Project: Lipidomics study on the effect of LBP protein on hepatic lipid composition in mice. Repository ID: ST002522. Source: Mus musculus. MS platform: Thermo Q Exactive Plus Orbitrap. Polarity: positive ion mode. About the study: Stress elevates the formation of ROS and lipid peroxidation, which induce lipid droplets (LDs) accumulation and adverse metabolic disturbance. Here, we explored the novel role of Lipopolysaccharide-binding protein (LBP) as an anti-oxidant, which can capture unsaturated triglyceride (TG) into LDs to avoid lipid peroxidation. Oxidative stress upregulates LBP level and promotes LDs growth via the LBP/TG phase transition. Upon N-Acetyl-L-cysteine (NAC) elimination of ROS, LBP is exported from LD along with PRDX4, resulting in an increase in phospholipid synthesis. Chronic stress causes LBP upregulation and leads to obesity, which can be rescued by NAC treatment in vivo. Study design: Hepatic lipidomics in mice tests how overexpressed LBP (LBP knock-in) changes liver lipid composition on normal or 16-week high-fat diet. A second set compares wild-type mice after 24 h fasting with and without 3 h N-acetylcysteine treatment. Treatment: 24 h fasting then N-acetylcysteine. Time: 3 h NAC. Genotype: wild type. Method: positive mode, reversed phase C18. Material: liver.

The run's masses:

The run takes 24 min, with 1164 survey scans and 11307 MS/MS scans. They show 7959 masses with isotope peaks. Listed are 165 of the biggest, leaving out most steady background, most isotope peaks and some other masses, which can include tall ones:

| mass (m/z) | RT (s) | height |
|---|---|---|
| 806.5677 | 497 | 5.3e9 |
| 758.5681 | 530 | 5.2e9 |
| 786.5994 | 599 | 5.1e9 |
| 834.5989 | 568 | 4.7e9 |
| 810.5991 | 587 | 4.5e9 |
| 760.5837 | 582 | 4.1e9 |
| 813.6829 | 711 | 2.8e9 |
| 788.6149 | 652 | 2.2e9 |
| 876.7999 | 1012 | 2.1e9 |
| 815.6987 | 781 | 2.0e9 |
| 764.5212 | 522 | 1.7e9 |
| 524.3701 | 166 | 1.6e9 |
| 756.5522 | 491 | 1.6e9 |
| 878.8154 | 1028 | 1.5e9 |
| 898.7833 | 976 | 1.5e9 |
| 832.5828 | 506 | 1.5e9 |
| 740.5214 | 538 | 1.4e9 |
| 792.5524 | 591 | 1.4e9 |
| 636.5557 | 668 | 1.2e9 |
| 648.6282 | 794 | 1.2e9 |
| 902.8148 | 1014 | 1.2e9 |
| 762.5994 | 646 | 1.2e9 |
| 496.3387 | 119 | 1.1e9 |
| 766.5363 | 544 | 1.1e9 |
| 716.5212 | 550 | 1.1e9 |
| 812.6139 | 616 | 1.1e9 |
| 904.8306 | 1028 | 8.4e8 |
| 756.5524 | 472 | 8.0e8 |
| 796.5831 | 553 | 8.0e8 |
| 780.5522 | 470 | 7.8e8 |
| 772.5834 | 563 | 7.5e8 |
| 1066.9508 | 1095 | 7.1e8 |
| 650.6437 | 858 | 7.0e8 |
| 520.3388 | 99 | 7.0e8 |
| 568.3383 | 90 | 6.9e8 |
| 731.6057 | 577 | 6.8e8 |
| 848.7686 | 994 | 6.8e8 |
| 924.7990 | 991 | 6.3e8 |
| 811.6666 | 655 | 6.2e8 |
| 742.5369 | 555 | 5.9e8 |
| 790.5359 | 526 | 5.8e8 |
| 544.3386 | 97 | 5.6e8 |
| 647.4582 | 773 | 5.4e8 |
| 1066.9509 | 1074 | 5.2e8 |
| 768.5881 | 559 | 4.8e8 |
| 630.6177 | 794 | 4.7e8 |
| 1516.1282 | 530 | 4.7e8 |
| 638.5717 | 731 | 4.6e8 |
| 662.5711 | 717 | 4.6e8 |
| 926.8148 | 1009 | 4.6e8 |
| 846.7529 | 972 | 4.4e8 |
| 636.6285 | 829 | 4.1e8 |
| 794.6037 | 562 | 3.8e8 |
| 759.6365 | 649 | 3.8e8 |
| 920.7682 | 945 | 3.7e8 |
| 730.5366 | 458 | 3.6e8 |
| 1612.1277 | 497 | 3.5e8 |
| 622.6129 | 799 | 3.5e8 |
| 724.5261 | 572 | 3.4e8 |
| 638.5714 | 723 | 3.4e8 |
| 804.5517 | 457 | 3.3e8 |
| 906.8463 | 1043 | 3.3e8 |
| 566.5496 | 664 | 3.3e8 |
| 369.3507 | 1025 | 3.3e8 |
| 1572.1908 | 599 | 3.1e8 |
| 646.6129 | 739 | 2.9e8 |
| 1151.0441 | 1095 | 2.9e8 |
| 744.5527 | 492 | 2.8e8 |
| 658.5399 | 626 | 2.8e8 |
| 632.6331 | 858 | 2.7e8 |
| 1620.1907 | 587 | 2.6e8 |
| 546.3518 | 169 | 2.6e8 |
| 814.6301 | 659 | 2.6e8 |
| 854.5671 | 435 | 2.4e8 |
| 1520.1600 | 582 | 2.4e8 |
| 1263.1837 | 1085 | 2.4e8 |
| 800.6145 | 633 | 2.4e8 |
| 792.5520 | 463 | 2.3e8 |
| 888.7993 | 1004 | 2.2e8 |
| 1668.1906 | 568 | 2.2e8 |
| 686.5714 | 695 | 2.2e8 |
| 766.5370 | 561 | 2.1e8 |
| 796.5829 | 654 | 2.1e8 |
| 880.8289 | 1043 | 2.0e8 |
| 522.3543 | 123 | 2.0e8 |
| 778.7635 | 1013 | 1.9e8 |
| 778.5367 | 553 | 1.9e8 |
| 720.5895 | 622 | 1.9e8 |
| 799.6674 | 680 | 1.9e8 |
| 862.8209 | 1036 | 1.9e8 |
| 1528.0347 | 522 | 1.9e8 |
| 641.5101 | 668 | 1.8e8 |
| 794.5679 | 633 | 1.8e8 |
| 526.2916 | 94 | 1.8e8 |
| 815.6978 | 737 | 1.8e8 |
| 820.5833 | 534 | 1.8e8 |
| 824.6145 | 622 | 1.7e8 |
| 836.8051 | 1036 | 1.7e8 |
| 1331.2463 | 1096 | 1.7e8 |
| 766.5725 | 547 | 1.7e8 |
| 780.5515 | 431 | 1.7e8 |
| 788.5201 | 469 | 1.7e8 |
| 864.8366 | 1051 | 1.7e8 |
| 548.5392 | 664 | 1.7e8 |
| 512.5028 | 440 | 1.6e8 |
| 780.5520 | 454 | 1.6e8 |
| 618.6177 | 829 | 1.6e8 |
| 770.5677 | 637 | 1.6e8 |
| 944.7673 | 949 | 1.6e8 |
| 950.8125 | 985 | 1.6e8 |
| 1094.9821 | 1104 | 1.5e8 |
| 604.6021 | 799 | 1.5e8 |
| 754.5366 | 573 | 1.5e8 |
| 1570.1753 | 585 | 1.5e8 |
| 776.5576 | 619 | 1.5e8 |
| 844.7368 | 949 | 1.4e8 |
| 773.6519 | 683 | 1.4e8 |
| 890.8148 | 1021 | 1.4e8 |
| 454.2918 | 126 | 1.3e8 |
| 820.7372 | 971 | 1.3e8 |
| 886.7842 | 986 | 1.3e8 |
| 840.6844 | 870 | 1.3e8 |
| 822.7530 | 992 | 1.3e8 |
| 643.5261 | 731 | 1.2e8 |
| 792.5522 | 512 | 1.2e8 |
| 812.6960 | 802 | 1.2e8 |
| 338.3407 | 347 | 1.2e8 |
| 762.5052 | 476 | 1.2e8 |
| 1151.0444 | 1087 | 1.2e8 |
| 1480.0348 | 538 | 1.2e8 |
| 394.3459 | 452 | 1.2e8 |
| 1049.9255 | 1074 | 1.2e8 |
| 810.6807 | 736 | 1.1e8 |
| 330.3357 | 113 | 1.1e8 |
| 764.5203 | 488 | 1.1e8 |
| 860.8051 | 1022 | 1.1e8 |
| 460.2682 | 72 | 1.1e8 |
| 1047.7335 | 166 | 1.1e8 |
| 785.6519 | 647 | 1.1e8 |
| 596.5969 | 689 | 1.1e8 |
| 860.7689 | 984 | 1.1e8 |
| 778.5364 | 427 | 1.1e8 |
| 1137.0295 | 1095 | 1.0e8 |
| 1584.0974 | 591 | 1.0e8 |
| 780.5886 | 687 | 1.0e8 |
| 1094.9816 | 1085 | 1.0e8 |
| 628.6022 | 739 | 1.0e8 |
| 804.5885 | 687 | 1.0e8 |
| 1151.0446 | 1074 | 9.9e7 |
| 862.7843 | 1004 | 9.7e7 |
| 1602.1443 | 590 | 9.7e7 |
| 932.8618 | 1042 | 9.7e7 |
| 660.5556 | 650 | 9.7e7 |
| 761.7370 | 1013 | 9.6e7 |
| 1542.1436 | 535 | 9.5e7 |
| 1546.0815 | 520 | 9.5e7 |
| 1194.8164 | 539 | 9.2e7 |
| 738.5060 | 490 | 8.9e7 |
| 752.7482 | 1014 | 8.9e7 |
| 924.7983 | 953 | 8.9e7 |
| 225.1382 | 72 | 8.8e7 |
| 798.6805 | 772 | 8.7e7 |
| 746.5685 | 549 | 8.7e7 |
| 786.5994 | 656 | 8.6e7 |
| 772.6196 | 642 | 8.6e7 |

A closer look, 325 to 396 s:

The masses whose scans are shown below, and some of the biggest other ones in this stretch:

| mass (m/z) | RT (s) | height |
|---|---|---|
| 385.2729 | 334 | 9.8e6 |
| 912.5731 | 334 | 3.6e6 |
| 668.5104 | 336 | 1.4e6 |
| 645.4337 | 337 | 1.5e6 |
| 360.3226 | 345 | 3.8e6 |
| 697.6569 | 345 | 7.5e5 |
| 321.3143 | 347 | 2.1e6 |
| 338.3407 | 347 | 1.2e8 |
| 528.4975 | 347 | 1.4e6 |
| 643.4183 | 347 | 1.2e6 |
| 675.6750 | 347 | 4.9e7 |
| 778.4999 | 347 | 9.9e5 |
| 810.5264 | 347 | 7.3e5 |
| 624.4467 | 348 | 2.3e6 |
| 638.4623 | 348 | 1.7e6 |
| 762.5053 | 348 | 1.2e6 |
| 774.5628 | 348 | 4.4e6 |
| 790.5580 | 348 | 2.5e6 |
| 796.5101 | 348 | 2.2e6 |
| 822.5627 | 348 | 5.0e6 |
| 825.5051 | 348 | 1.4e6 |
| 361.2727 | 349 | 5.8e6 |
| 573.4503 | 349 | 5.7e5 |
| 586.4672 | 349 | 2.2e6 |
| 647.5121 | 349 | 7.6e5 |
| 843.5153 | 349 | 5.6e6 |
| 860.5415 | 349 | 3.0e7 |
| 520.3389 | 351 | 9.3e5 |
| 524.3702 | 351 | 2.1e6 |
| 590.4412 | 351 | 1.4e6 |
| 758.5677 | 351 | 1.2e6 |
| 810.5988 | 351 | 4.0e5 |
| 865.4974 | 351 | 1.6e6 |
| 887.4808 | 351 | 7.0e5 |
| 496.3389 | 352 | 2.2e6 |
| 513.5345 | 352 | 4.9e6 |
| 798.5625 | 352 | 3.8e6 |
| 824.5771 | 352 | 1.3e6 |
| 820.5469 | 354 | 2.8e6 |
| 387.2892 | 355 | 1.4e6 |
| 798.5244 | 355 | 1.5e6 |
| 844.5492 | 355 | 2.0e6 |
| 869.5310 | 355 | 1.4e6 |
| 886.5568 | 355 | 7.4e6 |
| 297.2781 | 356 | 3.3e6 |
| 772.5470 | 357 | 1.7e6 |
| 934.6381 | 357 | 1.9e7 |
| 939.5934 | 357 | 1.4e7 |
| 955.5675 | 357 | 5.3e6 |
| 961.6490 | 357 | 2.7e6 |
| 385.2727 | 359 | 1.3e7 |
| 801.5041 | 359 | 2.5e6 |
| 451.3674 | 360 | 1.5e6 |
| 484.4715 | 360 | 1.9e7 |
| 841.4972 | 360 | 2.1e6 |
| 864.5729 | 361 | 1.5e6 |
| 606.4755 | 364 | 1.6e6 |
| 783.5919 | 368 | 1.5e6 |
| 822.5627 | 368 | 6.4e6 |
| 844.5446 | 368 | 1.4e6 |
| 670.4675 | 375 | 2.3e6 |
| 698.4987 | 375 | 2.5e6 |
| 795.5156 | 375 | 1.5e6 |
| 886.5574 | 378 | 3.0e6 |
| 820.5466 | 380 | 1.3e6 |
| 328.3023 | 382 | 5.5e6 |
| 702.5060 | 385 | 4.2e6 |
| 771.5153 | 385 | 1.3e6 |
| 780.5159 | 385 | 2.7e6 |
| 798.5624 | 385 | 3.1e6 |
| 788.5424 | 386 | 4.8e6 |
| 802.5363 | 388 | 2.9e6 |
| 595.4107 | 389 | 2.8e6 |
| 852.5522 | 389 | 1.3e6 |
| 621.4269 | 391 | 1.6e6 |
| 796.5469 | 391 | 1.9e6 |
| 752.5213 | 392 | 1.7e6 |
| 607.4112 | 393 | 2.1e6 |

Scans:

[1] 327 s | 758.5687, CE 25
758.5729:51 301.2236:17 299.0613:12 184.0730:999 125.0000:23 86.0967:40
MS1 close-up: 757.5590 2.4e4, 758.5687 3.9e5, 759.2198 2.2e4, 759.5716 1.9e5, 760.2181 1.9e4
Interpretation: Level 3: PC 34:2 | C42H80NO8P | [M+H]+. Sum composition; the individual chains are not resolved.
Peak assignments:
- m/z 184.0730 C5H15NO4P+
- m/z 758.5729 C42H81NO8P+ precursor

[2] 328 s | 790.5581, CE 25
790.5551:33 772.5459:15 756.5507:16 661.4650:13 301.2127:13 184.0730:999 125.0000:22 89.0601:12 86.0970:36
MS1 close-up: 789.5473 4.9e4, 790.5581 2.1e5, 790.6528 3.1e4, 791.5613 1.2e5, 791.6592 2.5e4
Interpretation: Ion C42H81NO10P+, likely [M+H]+ of C42H80NO10P; structure open. Estimated probability 0.93. Likely class: Glycerophospholipids.
Peak assignments:
- m/z 184.0730 C5H15NO4P+
- m/z 790.5551 C42H81NO10P+ precursor

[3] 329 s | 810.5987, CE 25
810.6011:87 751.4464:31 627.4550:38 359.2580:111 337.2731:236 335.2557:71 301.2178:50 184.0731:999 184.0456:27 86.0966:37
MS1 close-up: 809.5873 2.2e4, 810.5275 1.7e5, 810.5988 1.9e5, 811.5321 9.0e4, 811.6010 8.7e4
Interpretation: [M+H]+ of PC 38:4, C46H84NO8P (rule-based lipid annotation). Sum composition; the individual chains are not resolved.
Peak assignments:
- m/z 184.0731 C5H15NO4P+
- m/z 301.2178 C20H29O2+
- m/z 337.2731 C21H37O3+
- m/z 359.2580 C23H35O3+
- m/z 810.6011 C46H85NO8P+ precursor

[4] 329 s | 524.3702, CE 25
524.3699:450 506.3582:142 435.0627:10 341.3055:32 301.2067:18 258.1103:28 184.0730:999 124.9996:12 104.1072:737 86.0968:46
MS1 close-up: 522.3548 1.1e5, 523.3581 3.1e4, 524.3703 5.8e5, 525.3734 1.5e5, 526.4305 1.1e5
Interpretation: lysophosphatidylcholine; LPC 18:0; C26H54NO7P; [M+H]+.
Peak assignments:
- m/z 86.0968 C5H12N+
- m/z 104.1072 C5H14NO+
- m/z 184.0730 C5H15NO4P+
- m/z 524.3699 C26H55NO7P+ precursor

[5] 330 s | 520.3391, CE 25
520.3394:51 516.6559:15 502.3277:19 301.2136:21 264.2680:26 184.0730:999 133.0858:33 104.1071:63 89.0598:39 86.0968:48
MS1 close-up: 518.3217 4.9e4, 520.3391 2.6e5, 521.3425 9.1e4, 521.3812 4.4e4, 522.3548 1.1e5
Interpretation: Fragments are those of a lysophosphatidylcholine. Mass fits LPC 18:2, C26H50NO7P, as [M+H]+. The chain is known only by its carbons and double bonds.
Peak assignments:
- m/z 86.0968 C5H12N+
- m/z 104.1071 C5H14NO+
- m/z 184.0730 C5H15NO4P+
- m/z 520.3394 C26H51NO7P+ precursor

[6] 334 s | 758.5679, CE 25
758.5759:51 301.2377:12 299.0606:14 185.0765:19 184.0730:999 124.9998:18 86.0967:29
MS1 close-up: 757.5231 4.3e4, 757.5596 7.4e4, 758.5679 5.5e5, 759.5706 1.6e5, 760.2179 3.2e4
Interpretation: phosphatidylcholine; PC 34:2; C42H80NO8P; [M+H]+. Only the total of carbons and double bonds is known.
Peak assignments:
- m/z 184.0730 C5H15NO4P+
- m/z 758.5759 C42H81NO8P+ precursor

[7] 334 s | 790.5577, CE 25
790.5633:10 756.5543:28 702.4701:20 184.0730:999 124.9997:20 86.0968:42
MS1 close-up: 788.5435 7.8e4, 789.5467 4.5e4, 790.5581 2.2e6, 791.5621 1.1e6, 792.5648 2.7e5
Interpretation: Ion C42H81NO10P+, likely [M+H]+ of C42H80NO10P; structure open. Estimated probability 0.94. Likely class: Glycerophospholipids.
Peak assignments:
- m/z 86.0968 C5H12N+
- m/z 184.0730 C5H15NO4P+
- m/z 790.5633 C42H81NO10P+ precursor

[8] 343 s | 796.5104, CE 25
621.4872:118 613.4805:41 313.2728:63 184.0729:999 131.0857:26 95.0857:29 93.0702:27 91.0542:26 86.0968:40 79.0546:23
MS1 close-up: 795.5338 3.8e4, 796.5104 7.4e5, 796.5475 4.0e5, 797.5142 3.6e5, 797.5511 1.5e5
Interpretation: Tentative composition C43H75NO10P+. Estimated probability 0.64.
Peak assignments:
- m/z 86.0968 C5H12N+
- m/z 184.0729 C5H15NO4P+

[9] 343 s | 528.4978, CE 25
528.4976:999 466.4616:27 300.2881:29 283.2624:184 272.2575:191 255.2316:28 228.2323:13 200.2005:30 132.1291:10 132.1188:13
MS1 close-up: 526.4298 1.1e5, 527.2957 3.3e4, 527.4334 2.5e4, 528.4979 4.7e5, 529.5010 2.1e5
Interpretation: Ion formula C32H66NO4+; adduct and structure open. This scan alone may not settle the call. Estimated probability 0.92.
Peak assignments:
- m/z 200.2005 C12H26NO+
- m/z 228.2323 C14H30NO+
- m/z 255.2316 C16H31O2+
- m/z 283.2624 C18H35O2+
- m/z 466.4616 C30H60NO2+
- m/z 528.4976 C32H66NO4+ precursor

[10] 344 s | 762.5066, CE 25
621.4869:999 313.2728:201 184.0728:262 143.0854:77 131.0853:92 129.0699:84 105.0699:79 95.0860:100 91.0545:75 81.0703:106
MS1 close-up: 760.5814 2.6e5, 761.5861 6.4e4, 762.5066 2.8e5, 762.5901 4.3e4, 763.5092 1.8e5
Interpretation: Ion formula C43H73NO8P+; adduct and structure open.

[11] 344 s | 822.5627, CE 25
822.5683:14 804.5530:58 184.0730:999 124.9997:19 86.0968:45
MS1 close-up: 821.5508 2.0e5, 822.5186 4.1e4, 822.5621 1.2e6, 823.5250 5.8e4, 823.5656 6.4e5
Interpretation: Probably PC 38:6;O, C46H80NO9P, as [M+H]+. Estimated probability 0.88.
Peak assignments:
- m/z 86.0968 C5H12N+
- m/z 184.0730 C5H15NO4P+
- m/z 804.5530 C46H79NO8P+
- m/z 822.5683 C46H81NO9P+ precursor

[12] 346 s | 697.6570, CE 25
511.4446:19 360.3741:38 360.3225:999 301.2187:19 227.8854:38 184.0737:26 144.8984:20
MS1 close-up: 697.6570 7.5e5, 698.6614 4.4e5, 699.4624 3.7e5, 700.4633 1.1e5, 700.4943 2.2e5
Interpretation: Ion formula C44H86N2NaO2+; adduct and structure open. This ion alone may not settle the call.

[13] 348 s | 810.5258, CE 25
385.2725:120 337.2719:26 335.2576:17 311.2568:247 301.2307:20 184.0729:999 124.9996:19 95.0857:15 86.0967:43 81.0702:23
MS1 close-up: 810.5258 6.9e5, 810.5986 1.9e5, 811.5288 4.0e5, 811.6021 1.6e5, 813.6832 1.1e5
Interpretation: [M+H]+ of PS 38:5, C44H76NO10P. Estimated probability 0.92.
Peak assignments:
- m/z 86.0967 C5H12N+
- m/z 184.0729 C5H15NO4P+
- m/z 385.2725 C18H42O6P+

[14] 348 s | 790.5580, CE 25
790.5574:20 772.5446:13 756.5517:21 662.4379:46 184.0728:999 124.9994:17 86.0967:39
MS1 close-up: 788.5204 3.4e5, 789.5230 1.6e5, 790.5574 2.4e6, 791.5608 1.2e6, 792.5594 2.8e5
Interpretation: Ion C42H81NO10P+, likely [M+H]+ of C42H80NO10P; structure open. Estimated probability 0.93. Likely class: Glycerophospholipids.
Peak assignments:
- m/z 184.0728 C5H15NO4P+
- m/z 662.4379 C34H65NO9P+
- m/z 790.5574 C42H81NO10P+ precursor

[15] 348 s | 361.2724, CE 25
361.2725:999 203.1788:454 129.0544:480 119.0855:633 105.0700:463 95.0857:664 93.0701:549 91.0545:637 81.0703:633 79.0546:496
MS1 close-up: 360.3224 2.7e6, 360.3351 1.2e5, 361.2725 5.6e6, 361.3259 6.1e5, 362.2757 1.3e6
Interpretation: Ion formula C23H37O3+; adduct and structure open. Estimated probability 1.00.
Peak assignments:
- m/z 79.0546 C6H7+
- m/z 81.0703 C6H9+
- m/z 91.0545 C7H7+
- m/z 93.0701 C7H9+
- m/z 95.0857 C7H11+
- m/z 105.0700 C8H9+
- m/z 119.0855 C9H11+
- m/z 129.0544 C6H9O3+
- m/z 361.2725 C23H37O3+ precursor

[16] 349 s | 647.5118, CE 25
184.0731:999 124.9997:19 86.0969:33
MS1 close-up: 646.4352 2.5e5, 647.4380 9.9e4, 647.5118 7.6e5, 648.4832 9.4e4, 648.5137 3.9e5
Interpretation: Ion C35H72N2O6P+, likely [M+H]+ of C35H71N2O6P; structure open. Estimated probability 1.00. Likely class: Sphingolipids.
Peak assignments:
- m/z 184.0731 C5H15NO4P+

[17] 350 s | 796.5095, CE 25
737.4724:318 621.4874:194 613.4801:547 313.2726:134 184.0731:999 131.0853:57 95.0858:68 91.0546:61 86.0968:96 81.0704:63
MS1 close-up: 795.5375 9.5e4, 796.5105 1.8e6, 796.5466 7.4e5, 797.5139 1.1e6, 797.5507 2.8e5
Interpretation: Tentative composition C43H75NO10P+. Estimated probability 0.64.
Peak assignments:
- m/z 81.0704 C6H9+
- m/z 86.0968 C5H12N+
- m/z 91.0546 C7H7+
- m/z 95.0858 C7H11+
- m/z 131.0853 C10H11+
- m/z 184.0731 C5H15NO4P+

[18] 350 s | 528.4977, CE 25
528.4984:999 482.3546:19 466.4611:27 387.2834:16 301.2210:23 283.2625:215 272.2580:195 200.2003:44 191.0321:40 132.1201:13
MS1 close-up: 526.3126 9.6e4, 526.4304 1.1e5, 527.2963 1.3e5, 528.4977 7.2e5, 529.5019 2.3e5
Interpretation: Tentative composition C32H66NO4+. Estimated probability 0.53.
Peak assignments:
- m/z 200.2003 C12H26NO+
- m/z 272.2580 C16H34NO2+
- m/z 283.2625 C18H35O2+
- m/z 466.4611 C30H60NO2+
- m/z 528.4984 C32H66NO4+ precursor
Ranked candidates for C32H65NO4 [M+H]+:
- 0.10 CCCCCCCCCCCCCCCC(=O)OCCN(CCCCCCCCCC)CCOCCO (in silico)
- 0.90 none of these

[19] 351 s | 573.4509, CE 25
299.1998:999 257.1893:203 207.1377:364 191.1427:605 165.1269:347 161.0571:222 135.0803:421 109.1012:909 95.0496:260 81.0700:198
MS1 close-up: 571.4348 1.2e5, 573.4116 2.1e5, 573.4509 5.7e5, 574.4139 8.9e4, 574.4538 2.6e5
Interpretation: Ion formula C36H61O5+; adduct and structure open. Estimated probability 0.98.
Peak assignments:
- m/z 81.0700 C6H9+
- m/z 95.0496 C6H7O+
- m/z 109.1012 C8H13+
- m/z 135.0803 C9H11O+
- m/z 165.1269 C11H17O+
- m/z 191.1427 C13H19O+
- m/z 207.1377 C13H19O2+
- m/z 257.1893 C18H25O+
- m/z 299.1998 C20H27O2+
Ranked candidates for C36H60O5 [M+H]+:
- 0.06 CCCCCCCCCCCCCCCC(=O)OC1C(=O)C2C(C)(C)CCCC2(C)C(O)(CCc2ccoc2)C1C (in silico)
- 0.04 C=C1CC2OC2C(C)(O)CCC2C1COC2(C=CC=C(C)C)COC(=O)CCCCCCCCCCCCCCC
- 0.90 none of these

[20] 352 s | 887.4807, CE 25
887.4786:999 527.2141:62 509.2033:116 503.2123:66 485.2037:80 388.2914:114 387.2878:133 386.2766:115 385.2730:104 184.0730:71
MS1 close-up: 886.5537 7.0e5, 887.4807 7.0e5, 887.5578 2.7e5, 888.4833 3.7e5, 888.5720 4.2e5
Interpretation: Unknown.

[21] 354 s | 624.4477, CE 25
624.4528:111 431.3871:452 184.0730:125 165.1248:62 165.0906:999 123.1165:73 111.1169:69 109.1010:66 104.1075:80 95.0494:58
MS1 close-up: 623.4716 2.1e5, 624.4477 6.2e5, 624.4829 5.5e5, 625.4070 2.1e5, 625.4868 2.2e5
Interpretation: Ion C35H62NO8+, likely [M+NH4]+ of C35H58O8; structure open. Estimated probability 0.94. Likely class: Prenol lipids.
Peak assignments:
- m/z 95.0494 C6H7O+
- m/z 109.1010 C8H13+
- m/z 111.1169 C8H15+
- m/z 123.1165 C9H15+
- m/z 165.0906 C10H13O2+
- m/z 431.3871 C29H51O2+
- m/z 624.4528 C35H62NO8+ precursor
Ranked candidates for C35H58O8 [M+NH4]+:
- 0.21 Cc1c(C)c2c(c(C)c1OC1OC(C(=O)O)C(O)C(O)C1O)CCC(C)(CCCC(C)CCCC(C)CCCC(C)C)O2 (in silico)
- 0.79 none of these

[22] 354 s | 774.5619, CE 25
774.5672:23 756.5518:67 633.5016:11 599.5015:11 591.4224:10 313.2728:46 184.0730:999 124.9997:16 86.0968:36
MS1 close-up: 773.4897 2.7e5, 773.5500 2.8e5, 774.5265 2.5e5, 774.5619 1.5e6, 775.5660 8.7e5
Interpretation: Probably PC 34:2;O, C42H80NO9P, as [M+H]+. Estimated probability 0.86.
Peak assignments:
- m/z 184.0730 C5H15NO4P+
- m/z 313.2728 C19H37O3+
- m/z 756.5518 C42H79NO8P+
- m/z 774.5672 C42H81NO9P+ precursor

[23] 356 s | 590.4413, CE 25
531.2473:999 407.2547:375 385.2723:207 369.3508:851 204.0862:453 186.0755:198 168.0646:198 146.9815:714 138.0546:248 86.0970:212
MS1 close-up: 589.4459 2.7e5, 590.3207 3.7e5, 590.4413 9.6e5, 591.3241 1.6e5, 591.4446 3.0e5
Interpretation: Small ions: 86.0970 C5H12N+.

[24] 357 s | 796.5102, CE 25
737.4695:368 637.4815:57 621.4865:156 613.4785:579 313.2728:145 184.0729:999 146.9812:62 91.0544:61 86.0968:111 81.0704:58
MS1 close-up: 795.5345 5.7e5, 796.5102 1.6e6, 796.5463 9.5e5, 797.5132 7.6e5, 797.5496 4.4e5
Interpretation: Tentative composition C43H75NO10P+. Estimated probability 0.64.
Peak assignments:
- m/z 81.0704 C6H9+
- m/z 86.0968 C5H12N+
- m/z 91.0544 C7H7+
- m/z 184.0729 C5H15NO4P+

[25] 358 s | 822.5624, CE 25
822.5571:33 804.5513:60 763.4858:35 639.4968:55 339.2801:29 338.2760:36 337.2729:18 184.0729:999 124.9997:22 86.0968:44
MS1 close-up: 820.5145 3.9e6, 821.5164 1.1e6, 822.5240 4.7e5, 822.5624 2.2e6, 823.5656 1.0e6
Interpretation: Ion C46H81NO9P+, likely [M+H]+ of C46H80NO9P; structure open. Estimated probability 0.87. Likely class: Glycerophospholipids.
Peak assignments:
- m/z 86.0968 C5H12N+
- m/z 184.0729 C5H15NO4P+
- m/z 822.5571 C46H81NO9P+ precursor

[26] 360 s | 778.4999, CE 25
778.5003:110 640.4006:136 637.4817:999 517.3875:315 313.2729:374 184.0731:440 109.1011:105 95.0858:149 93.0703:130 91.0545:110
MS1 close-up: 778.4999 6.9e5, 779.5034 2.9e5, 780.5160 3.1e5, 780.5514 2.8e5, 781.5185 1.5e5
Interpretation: Ion formula C43H73NO9P+; adduct and structure open. Estimated probability 0.92. Likely class: Glycerophospholipids.
Peak assignments:
- m/z 91.0545 C7H7+
- m/z 93.0703 C7H9+
- m/z 95.0858 C7H11+
- m/z 109.1011 C8H13+
- m/z 184.0731 C5H15NO4P+
- m/z 313.2729 C19H37O3+
- m/z 517.3875 C32H53O5+
- m/z 640.4006 C34H59NO8P+
- m/z 778.5003 C43H73NO9P+ precursor

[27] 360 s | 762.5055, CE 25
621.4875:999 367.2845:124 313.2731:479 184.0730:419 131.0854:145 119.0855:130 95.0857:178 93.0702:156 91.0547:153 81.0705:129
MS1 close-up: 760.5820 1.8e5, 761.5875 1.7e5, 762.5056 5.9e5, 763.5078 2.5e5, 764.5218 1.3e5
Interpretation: Ion formula C43H73NO8P+; adduct and structure open. Estimated probability 0.96. Likely class: Glycerophospholipids.
Peak assignments:
- m/z 81.0705 C6H9+
- m/z 91.0547 C7H7+
- m/z 93.0702 C7H9+
- m/z 95.0857 C7H11+
- m/z 119.0855 C9H11+
- m/z 131.0854 C10H11+
- m/z 184.0730 C5H15NO4P+
- m/z 313.2731 C19H37O3+
- m/z 367.2845 C22H39O4+

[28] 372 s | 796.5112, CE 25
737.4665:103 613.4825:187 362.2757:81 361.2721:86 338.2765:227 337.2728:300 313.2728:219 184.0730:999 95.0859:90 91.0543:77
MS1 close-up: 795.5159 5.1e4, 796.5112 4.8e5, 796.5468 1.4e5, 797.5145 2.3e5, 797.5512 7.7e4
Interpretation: Probably PS 37:5, C43H74NO10P, as [M+H]+. Estimated probability 0.76.
Peak assignments:
- m/z 91.0543 C7H7+
- m/z 95.0859 C7H11+
- m/z 184.0730 C5H15NO4P+
- m/z 337.2728 C21H37O3+
- m/z 737.4665 C40H68NO9P+•

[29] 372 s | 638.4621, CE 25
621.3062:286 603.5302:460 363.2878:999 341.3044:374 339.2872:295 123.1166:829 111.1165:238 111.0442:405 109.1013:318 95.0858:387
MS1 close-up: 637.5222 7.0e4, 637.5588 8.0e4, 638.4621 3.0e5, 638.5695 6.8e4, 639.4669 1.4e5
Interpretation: Tentative composition C36H64NO8+. This scan alone may not settle the call. Estimated probability 0.85.
Peak assignments:
- m/z 95.0858 C7H11+
- m/z 109.1013 C8H13+
- m/z 111.0442 C6H7O2+
- m/z 111.1165 C8H15+
- m/z 123.1166 C9H15+
- m/z 341.3044 C21H41O3+

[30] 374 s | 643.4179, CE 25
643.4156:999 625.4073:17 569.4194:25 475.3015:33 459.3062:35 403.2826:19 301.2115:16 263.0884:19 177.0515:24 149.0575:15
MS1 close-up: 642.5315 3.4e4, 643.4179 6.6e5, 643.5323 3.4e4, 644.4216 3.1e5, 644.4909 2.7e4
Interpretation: Tentative composition C36H60NaO8+. This ion alone may not settle the call.

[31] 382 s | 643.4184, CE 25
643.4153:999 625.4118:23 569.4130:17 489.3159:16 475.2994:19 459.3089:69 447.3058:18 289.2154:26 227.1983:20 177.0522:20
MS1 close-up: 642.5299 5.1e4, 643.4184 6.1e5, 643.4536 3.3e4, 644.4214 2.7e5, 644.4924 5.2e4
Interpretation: Losses from the precursor: H2O to 625.4118.

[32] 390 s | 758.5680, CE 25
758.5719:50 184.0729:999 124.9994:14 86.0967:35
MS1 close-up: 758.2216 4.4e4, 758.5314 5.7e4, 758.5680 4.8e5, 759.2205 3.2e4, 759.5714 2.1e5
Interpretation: [M+H]+ of PC 34:2, C42H80NO8P. Estimated probability 0.99.
Peak assignments:
- m/z 184.0729 C5H15NO4P+
- m/z 758.5719 C42H81NO8P+ precursor

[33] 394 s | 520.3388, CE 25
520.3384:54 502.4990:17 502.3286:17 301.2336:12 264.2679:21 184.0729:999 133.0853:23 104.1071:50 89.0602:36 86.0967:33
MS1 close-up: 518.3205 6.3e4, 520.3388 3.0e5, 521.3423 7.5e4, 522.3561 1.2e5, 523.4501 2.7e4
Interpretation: Level 3: LPC 18:2 | C26H50NO7P | [M+H]+.
Peak assignments:
- m/z 104.1071 C5H14NO+
- m/z 184.0729 C5H15NO4P+
- m/z 520.3384 C26H51NO7P+ precursor

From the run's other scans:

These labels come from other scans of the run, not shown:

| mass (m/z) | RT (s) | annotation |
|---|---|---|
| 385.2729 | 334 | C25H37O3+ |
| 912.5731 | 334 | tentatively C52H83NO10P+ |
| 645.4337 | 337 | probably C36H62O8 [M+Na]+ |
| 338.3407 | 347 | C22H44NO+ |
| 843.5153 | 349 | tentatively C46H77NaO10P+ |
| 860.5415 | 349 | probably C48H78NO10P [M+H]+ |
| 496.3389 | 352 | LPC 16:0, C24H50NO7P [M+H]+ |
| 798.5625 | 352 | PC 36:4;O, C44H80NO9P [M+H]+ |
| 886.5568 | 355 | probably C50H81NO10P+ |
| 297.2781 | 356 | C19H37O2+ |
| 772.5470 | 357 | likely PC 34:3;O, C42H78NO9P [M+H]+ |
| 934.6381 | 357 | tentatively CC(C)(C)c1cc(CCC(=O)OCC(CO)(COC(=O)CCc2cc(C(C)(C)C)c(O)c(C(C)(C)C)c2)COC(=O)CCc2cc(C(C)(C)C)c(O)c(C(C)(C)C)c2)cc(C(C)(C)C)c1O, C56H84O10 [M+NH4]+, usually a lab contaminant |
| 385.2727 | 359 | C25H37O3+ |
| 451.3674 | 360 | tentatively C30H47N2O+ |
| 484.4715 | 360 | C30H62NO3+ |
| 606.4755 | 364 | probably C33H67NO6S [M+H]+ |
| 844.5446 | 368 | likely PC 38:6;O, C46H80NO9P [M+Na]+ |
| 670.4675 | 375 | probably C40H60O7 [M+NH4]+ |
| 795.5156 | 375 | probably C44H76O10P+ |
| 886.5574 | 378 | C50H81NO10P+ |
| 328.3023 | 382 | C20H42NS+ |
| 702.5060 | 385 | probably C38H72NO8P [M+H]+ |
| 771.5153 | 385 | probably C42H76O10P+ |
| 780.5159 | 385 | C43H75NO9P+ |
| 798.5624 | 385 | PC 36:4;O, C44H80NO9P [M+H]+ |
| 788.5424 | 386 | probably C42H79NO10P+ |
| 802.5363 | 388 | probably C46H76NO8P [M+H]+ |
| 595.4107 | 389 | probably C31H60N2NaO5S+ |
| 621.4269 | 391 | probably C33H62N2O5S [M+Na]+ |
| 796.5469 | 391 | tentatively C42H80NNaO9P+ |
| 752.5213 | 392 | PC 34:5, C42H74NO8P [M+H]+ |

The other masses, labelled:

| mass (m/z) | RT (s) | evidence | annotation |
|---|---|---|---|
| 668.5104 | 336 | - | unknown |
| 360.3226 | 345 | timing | probably [M+Na]+ of the molecule that gives 338.3407 (C22H43NO) |
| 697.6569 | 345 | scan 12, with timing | probably [2M+Na]+ of the molecule that gives 338.3407 (C22H43NO) |
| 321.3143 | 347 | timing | probably [M+H-NH3]+ of the molecule that gives 338.3407 (C22H43NO) |
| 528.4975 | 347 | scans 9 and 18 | probably C32H66NO4+ |
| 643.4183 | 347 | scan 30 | tentatively C36H60NaO8+ |
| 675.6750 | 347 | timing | probably [2M+H]+ of the molecule that gives 338.3407 (C22H43NO) |
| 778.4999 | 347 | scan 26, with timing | probably [M+H-H2O]+ of the molecule that gives 796.5101 (likely PS 37:5) |
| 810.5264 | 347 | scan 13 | PS 38:5, C44H76NO10P [M+H]+ |
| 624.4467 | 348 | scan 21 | probably C35H58O8 [M+NH4]+ |
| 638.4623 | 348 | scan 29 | tentatively C36H64NO8+ |
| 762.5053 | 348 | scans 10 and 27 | probably C43H73NO8P+ |
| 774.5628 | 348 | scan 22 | likely PC 34:2;O, C42H80NO9P [M+H]+ |
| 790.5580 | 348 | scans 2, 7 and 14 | probably C42H80NO10P [M+H]+ |
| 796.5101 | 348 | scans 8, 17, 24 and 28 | likely PS 37:5, C43H74NO10P [M+H]+ |
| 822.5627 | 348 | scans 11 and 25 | likely PC 38:6;O, C46H80NO9P [M+H]+ |
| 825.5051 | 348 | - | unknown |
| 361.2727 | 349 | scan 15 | C23H37O3+ |
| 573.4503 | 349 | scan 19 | C36H61O5+ |
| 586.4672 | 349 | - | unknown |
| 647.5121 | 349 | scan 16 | probably C35H71N2O6P [M+H]+ |
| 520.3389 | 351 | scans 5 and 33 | LPC 18:2, C26H50NO7P [M+H]+ |
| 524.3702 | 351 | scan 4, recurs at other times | LPC 18:0, C26H54NO7P [M+H]+ (perhaps background, or a peak's tail) |
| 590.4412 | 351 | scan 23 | unknown |
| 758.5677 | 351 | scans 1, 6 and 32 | PC 34:2, C42H80NO8P [M+H]+ |
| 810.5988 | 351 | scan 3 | PC 38:4, C46H84NO8P [M+H]+ |
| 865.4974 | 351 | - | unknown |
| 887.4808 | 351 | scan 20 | unknown |
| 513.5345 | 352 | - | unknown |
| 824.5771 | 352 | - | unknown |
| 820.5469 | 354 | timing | probably [M+Na]+ of the molecule that gives 798.5625 (PC 36:4;O) |
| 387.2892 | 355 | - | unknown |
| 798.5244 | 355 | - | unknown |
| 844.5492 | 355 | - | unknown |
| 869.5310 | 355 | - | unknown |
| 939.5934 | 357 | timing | probably [M+Na]+ of the molecule that gives 934.6381 (C56H84O10), usually a lab contaminant |
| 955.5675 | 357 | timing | probably [M+K]+ of the molecule that gives 934.6381 (C56H84O10), usually a lab contaminant |
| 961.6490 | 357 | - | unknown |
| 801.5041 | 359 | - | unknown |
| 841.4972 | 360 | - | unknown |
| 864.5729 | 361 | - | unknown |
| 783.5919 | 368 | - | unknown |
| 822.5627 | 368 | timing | probably [M+H]+ of the molecule that gives 844.5446 (likely PC 38:6;O) |
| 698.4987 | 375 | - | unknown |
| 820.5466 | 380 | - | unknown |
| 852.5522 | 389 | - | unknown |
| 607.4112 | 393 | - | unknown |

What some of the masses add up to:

- At 347 s, 5 masses probably come from one molecule, C22H43NO: 338.3407 [M+H]+, 360.3226 [M+Na]+, 675.6750 [2M+H]+, 697.6569 [2M+Na]+ and 321.3143 [M+H-NH3]+.
- At 348 s, 2 masses probably come from one molecule, likely PS 37:5 (C43H74NO10P): 796.5101 [M+H]+ and 778.4999 [M+H-H2O]+.
- At 352 s, 2 masses probably come from one molecule, PC 36:4;O (C44H80NO9P): 798.5625 [M+H]+ and 820.5469 [M+Na]+.
- At 357 s, 3 masses probably come from one molecule, tentatively CC(C)(C)c1cc(CCC(=O)OCC(CO)(COC(=O)CCc2cc(C(C)(C)C)c(O)c(C(C)(C)C)c2)COC(=O)CCc2cc(C(C)(C)C)c(O)c(C(C)(C)C)c2)cc(C(C)(C)C)c1O (C56H84O10), usually a lab contaminant: 934.6381 [M+NH4]+, 939.5934 [M+Na]+ and 955.5675 [M+K]+.
- At 368 s, 2 masses probably come from one molecule, likely PC 38:6;O (C46H80NO9P): 844.5446 [M+Na]+ and 822.5627 [M+H]+.